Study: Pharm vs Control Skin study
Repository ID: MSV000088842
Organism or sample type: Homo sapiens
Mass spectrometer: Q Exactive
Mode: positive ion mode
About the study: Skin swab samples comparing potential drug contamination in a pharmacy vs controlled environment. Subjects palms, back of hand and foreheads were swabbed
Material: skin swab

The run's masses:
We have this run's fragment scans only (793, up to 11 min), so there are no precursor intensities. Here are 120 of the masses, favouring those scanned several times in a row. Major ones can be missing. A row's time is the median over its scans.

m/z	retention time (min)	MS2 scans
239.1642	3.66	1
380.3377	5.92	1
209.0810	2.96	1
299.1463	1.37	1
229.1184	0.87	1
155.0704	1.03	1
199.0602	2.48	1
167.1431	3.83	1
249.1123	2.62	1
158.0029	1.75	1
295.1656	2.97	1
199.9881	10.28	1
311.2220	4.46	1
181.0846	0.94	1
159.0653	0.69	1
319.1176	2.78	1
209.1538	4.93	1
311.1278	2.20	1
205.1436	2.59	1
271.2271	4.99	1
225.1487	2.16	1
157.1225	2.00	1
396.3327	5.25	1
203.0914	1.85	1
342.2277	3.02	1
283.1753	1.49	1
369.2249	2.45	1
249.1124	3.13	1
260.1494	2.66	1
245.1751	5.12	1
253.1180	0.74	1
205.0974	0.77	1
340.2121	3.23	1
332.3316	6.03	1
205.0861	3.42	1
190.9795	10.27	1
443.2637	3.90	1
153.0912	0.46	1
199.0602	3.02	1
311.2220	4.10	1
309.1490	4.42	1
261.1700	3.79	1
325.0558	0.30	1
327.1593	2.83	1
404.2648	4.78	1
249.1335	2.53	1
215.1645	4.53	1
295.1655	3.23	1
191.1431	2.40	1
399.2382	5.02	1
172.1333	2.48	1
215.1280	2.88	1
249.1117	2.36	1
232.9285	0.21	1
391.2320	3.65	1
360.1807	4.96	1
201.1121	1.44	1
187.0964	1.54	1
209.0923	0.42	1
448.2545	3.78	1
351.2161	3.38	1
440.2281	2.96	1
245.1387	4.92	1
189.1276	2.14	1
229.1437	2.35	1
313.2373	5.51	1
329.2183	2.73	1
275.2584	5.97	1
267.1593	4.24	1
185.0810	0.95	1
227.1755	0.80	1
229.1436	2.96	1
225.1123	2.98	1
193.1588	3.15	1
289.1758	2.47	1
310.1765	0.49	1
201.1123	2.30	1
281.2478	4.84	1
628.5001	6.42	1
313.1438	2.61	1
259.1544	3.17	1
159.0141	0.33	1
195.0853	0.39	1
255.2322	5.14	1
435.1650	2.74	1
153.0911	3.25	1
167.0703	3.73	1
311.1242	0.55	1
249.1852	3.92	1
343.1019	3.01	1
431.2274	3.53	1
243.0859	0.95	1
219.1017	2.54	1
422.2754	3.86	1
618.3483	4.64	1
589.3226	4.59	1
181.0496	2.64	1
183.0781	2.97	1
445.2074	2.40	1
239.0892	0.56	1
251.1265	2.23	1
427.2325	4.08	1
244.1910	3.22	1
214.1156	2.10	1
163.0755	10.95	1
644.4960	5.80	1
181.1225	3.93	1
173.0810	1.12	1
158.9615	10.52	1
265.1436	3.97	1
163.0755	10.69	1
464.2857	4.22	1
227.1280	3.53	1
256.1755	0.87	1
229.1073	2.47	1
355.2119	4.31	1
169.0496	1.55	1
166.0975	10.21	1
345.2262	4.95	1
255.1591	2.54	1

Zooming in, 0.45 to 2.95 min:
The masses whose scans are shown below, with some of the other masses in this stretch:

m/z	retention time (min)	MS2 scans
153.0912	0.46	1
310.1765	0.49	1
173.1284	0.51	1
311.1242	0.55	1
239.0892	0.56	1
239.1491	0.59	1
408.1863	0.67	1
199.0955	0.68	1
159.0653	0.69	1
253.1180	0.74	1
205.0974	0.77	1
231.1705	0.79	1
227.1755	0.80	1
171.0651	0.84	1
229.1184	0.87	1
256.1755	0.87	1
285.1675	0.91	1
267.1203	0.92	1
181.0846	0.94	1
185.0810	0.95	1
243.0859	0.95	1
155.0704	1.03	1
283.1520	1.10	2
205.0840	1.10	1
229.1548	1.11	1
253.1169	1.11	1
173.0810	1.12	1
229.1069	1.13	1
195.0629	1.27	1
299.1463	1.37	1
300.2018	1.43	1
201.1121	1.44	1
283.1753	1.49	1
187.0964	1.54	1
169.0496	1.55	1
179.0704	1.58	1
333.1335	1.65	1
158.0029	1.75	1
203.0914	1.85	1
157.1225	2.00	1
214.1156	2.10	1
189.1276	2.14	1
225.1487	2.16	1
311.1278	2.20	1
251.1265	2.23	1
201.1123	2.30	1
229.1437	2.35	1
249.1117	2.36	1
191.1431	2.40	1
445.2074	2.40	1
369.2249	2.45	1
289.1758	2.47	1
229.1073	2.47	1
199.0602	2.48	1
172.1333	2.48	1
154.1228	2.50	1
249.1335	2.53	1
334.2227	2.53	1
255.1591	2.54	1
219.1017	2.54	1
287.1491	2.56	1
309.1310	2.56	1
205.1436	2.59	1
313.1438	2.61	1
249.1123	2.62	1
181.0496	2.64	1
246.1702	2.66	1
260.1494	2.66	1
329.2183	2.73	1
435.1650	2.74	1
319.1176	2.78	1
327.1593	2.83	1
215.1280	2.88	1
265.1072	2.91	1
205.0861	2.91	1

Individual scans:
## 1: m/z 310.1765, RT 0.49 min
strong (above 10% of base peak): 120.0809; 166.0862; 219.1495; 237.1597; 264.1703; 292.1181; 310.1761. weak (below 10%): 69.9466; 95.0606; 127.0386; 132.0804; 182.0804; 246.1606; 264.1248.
C15H24N3O4+; most likely C15H23N3O4 as [M+H]+. No structure assigned.

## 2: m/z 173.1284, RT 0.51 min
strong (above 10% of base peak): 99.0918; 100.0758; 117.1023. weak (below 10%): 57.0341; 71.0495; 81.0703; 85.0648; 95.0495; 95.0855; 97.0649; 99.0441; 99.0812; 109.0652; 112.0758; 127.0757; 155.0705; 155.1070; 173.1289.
C8H17N2O2+; most likely C8H16N2O2 as [M+H]+. No structure assigned.
Candidates for C8H16N2O2 [M+H]+, with the chance of each: N-[2-(propanoylamino)ethyl]propanamide, CCC(=O)NCCNC(=O)CC, p=0.52; not listed, p=0.48

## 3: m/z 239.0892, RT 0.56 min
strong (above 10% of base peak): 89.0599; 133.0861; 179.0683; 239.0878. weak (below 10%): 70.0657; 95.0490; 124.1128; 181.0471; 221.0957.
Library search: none. No confident formula. Mass differences fit C2H4O2 to 179.0683. Fragments with one fitting formula: 133.0861 C6H13O3+, 95.0490 C6H7O+, 89.0599 C4H9O2+, 70.0657 C4H8N+. Often a marker: 133.0861 (polyethylene glycol unit), 89.0599 (polyethylene glycol unit); isomers are possible.

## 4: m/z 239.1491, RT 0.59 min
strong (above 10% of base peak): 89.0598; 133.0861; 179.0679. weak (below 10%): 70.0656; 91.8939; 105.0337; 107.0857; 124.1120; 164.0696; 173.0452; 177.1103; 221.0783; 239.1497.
[M+H]+ of C10H22O6; best candidate, uncertain: pentaethylene glycol, OCCOCCOCCOCCOCCO.
Candidates for C10H22O6 [M+H]+, with the chance of each: pentaethylene glycol, OCCOCCOCCOCCOCCO, p=0.52; not listed, p=0.48

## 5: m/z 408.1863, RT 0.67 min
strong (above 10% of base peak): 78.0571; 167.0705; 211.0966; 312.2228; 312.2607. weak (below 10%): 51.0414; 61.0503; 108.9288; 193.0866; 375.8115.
Tentative composition C17H30NO10+. This scan alone may not settle the call.
Candidates for C17H26O10 [M+NH4]+, with the chance of each: Todatriol glucoside, COc1cc(CC(O)COC2OC(CO)C(O)C(O)C2O)cc(O)c1OC, p=0.22; COc1cc(CC(O)COC2OC(CO)C(O)C(O)C2O)cc(OC)c1O, p=0.05; COc1c(O)ccc(CC(O)COC2OC(CO)C(O)C(O)C2O)c1OC, p=0.03; not listed, p=0.70

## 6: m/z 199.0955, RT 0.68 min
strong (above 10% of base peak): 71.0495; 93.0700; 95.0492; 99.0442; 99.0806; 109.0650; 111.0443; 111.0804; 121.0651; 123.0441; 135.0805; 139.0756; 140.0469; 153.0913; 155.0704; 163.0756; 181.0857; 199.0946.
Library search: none. No confident formula. Mass differences fit H2O to 181.0857, CH2O2 to 153.0913, C2H4O2 to 139.0756, CH2O2 + H2O to 135.0805. Fragments with one fitting formula: 139.0756 C8H11O2+, 135.0805 C9H11O+, 123.0441 C7H7O2+, 99.0442 C5H7O2+, 95.0492 C6H7O+.

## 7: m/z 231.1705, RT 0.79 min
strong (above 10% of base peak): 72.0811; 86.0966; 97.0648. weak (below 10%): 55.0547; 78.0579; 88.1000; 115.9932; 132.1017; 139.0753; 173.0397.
[M+H]+ of C11H22N2O3; a weak lead is ValylIsoleucine, CCC(C)C(NC(=O)C(N)C(C)C)C(=O)O or something close to it.

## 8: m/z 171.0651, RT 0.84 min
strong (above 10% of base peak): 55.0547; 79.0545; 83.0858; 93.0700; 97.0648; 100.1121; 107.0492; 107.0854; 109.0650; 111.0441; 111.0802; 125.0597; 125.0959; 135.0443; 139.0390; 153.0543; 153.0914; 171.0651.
C8H11O4+; most likely C8H10O4 as [M+H]+. No structure assigned.
Candidates for C8H10O4 [M+H]+, with the chance of each: 3,4-dihydroxyphenylglycol, OCC(O)c1ccc(O)c(O)c1, p=0.07; 1,6-dihydroxy-2-methylcyclohexa-2,4-dienecarboxylic acid, CC1=CC=CC(O)C1(O)C(=O)O, p=0.03; not listed, p=0.90

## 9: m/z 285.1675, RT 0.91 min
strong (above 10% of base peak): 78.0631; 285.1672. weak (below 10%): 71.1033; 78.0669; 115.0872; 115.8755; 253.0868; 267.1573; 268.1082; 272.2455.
Tentative composition C13H26NaO5+. This scan alone may not settle the call.

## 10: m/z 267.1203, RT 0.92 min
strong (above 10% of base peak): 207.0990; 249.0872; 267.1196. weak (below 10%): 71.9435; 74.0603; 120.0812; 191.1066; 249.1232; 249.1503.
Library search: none. No confident formula. Mass differences fit C2H4O2 to 207.0990. Fragments with one fitting formula: 120.0812 C8H10N+, 74.0603 C3H8NO+. Often a marker: 120.0812 (phenylalanine immonium); isomers are possible.

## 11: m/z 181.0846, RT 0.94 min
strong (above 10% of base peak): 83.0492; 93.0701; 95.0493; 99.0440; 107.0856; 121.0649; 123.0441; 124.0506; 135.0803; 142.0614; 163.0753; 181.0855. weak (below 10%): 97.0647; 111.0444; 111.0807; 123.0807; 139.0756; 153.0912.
Tentative composition C10H13O3+.

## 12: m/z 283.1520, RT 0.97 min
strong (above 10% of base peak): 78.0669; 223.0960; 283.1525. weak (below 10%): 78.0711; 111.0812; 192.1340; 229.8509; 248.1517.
Tentative composition C13H24NaO5+. This scan alone may not settle the call.

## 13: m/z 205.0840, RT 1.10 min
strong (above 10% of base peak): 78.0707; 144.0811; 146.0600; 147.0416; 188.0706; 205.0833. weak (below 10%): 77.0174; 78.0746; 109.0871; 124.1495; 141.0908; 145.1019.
Tentative composition C10H14NaO3+. Another ion of the same compound would help confirm this. Much of the strong signal is not assigned to this ion.

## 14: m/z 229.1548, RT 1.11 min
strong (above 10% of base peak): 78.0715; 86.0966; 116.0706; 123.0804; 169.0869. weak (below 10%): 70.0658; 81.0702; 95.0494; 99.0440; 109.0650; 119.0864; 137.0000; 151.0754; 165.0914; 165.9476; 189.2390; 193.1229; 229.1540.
[M+H]+ of C11H20N2O3; a weak lead is H-Ile-Pro-OH, CCC(C)C(N)C(=O)N1CCCC1C(=O)O or something close to it.
Candidates for C11H20N2O3 [M+H]+, with the chance of each: H-Ile-Pro-OH, CCC(C)C(N)C(=O)N1CCCC1C(=O)O, p=0.29; Leucylproline, CC(C)CC(N)C(=O)N1CCCC1C(=O)O, p=0.19; not listed, p=0.52

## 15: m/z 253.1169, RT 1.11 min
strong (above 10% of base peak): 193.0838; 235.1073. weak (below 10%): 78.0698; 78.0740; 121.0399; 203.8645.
Tentative composition C10H18N2NaO4+. This scan alone may not settle the call.

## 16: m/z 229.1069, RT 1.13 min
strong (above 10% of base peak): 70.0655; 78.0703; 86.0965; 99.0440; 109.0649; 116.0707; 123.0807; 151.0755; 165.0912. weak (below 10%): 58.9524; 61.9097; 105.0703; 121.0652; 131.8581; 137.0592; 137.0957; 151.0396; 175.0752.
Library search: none. No confident formula. Mass differences fit CH2O2 + H2O to 165.0912. Fragments with one fitting formula: 151.0755 C9H11O2+, 109.0649 C7H9O+, 99.0440 C5H7O2+, 86.0965 C5H12N+, 70.0655 C4H8N+. Often a marker: 86.0965 (leucine or isoleucine immonium); isomers are possible.

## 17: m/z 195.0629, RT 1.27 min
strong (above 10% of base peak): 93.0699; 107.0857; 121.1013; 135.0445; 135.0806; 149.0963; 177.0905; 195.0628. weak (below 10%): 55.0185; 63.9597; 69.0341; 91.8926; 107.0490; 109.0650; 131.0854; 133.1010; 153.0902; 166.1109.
Tentative composition C8H12NaO4+.

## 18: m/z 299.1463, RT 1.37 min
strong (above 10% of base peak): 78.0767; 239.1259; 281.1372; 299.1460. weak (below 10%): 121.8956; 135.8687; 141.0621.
C13H24NaO6+; most likely C13H24O6 as [M+Na]+. No structure assigned.

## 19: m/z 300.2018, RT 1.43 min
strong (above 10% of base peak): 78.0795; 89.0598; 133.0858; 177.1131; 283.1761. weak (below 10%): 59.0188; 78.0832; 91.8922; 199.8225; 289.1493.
C12H26O7, seen as [M+NH4]+; assigned to Hexaethylene glycol, OCCOCCOCCOCCOCCOCCO.
Candidates for C12H26O7 [M+NH4]+, with the chance of each: Hexaethylene glycol, OCCOCCOCCOCCOCCOCCO, p=0.92; not listed, p=0.08

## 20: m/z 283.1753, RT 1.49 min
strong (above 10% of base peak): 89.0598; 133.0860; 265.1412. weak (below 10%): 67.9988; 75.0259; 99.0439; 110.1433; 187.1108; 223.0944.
Appears at about the same time as scan 19, and together they fit one molecule, C12H26O7, as [M+NH4]+ there and [M+H]+ here. [M+H]+ of C12H26O7; best candidate, uncertain: Hexaethylene glycol, OCCOCCOCCOCCOCCOCCO. Likely class: Organooxygen compounds.
Candidates for C12H26O7 [M+H]+, with the chance of each: Hexaethylene glycol, OCCOCCOCCOCCOCCOCCO, p=0.66; not listed, p=0.34

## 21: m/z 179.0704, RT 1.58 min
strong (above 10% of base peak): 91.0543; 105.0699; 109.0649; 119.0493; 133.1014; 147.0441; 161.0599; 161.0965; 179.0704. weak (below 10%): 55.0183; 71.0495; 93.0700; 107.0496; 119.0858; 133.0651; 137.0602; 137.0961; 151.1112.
[M+H]+ of C10H10O3; a weak lead is Methyl 4-hydroxycinnamate, COC(=O)C=Cc1ccc(O)cc1 or something close to it.
Candidates for C10H10O3 [M+H]+, with the chance of each: Methyl 4-hydroxycinnamate, COC(=O)C=Cc1ccc(O)cc1, p=0.39; Coniferyl aldehyde, COc1cc(C=CC=O)ccc1O, p=0.07; not listed, p=0.54

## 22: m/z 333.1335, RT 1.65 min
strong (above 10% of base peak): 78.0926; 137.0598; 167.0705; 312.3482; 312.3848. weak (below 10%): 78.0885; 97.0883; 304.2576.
Tentative composition C18H21O6+.

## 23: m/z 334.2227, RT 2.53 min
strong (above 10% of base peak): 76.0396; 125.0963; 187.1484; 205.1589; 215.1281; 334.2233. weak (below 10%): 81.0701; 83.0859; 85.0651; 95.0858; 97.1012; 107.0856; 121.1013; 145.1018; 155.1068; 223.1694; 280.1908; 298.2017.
The ion is best explained as C16H32NO6+.

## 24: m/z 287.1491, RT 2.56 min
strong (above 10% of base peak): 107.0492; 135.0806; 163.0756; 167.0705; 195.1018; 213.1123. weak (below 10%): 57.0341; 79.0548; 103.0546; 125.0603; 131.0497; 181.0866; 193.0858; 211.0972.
[M+H]+ of C14H22O6; best candidate, uncertain: COc1cc(CCCO)cc(OC)c1OC(CO)CO. Likely class: Benzene and substituted derivatives.
Candidates for C14H22O6 [M+H]+, with the chance of each: COc1cc(CCCO)cc(OC)c1OC(CO)CO, p=0.68; not listed, p=0.32

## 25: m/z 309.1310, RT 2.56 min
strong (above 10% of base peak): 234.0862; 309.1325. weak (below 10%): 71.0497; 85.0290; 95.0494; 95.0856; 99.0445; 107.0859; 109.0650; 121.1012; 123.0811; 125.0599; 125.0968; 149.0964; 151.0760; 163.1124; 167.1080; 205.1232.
Appears at about the same time as scan 24, and together they fit one molecule, C14H22O6, as [M+H]+ there and [M+Na]+ here. That would make the ion C14H22NaO6+.
Candidates for C14H22O6 [M+Na]+, with the chance of each: COc1cc(CCCO)cc(OC)c1OC(CO)CO, p=0.52; not listed, p=0.48

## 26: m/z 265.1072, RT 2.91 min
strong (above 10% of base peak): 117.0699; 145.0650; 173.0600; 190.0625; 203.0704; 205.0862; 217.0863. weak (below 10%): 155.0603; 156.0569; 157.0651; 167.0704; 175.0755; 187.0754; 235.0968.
Composition C14H17O5+; not identified further.

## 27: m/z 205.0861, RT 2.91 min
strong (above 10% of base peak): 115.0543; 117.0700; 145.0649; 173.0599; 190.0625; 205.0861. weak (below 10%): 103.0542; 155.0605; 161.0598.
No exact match. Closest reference: Sinapyl alcohol, COc1cc(C=CCO)cc(OC)c1O ([M+H-H2O]+ 193.0859), shifted by +12.0000 (+C). (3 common, 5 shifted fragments) Ion formula C12H13O3+. The link is tentative.

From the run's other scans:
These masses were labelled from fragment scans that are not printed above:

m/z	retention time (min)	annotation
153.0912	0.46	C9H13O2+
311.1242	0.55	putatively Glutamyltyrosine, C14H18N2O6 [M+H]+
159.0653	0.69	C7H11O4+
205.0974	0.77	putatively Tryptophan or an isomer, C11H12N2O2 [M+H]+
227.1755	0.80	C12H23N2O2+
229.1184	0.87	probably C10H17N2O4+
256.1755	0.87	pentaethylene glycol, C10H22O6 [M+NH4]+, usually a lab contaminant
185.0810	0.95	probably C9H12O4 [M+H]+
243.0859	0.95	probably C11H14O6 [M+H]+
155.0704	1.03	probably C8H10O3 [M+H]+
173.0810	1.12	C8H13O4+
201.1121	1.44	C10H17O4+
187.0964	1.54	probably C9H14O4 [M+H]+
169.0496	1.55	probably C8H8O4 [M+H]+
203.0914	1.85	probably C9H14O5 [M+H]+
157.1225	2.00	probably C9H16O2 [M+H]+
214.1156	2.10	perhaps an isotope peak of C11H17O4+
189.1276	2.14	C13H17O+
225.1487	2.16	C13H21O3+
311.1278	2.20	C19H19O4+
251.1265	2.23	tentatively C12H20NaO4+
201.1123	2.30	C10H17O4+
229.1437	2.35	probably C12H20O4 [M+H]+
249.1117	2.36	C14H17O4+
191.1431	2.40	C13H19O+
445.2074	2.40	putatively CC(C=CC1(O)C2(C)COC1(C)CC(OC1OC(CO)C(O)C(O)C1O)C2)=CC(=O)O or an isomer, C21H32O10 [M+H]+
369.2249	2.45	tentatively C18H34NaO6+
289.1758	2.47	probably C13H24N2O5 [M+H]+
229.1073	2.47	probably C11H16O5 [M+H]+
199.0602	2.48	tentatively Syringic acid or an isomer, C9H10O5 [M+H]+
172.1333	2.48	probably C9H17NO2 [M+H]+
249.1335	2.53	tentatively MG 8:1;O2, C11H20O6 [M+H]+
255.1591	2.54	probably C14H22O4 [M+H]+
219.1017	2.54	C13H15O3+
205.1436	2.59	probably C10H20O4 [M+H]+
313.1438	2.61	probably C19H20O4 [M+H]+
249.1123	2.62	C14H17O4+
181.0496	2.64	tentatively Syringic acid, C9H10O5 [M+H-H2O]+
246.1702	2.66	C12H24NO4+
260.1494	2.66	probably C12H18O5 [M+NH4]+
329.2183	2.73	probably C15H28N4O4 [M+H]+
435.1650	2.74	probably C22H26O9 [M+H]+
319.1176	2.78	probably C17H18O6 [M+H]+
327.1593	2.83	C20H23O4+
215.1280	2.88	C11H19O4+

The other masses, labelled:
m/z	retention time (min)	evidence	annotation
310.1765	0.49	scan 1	probably C15H23N3O4 [M+H]+
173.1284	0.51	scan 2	probably C8H16N2O2 [M+H]+
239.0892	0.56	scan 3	unknown
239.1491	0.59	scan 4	tentatively pentaethylene glycol, C10H22O6 [M+H]+, usually a lab contaminant
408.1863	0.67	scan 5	tentatively C17H30NO10+
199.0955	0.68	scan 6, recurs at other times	unknown (perhaps background, or a peak's tail)
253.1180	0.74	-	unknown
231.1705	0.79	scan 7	tentatively ValylIsoleucine or an isomer, C11H22N2O3 [M+H]+
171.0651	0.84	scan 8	probably C8H10O4 [M+H]+
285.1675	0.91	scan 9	tentatively C13H26NaO5+
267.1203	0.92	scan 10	unknown
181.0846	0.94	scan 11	tentatively C10H13O3+
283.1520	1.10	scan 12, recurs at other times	tentatively C13H24NaO5+ (perhaps background, or a peak's tail)
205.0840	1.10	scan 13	tentatively C10H14NaO3+ (the spectrum may be mixed)
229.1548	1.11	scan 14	tentatively H-Ile-Pro-OH or an isomer, C11H20N2O3 [M+H]+
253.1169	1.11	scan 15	tentatively C10H18N2NaO4+
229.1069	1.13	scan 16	unknown
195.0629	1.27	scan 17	tentatively C8H12NaO4+
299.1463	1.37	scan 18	probably C13H24O6 [M+Na]+
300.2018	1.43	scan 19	Hexaethylene glycol, C12H26O7 [M+NH4]+, usually a lab contaminant
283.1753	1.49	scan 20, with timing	probably [M+H]+ of the molecule that gives 300.2018 (Hexaethylene glycol), usually a lab contaminant
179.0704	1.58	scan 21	tentatively Methyl 4-hydroxycinnamate or an isomer, C10H10O3 [M+H]+
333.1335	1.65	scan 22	tentatively C18H21O6+
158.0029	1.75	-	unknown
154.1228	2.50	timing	probably [M+H-H2O]+ of the molecule that gives 172.1333 (C9H17NO2)
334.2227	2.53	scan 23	C16H32NO6+
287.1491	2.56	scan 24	tentatively COc1cc(CCCO)cc(OC)c1OC(CO)CO, C14H22O6 [M+H]+
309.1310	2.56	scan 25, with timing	probably [M+Na]+ of the molecule that gives 287.1491 (tentatively COc1cc(CCCO)cc(OC)c1OC(CO)CO)
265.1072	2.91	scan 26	C14H17O5+
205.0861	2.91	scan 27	C12H13O3+

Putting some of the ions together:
- At 1.43 min, 2 masses probably come from one molecule, Hexaethylene glycol (C12H26O7), usually a lab contaminant: 300.2018 [M+NH4]+ and 283.1753 [M+H]+.
- At 2.48 min, 2 masses probably come from one molecule, C9H17NO2: 172.1333 [M+H]+ and 154.1228 [M+H-H2O]+.
- At 2.56 min, 2 masses probably come from one molecule, tentatively COc1cc(CCCO)cc(OC)c1OC(CO)CO (C14H22O6): 287.1491 [M+H]+ and 309.1310 [M+Na]+.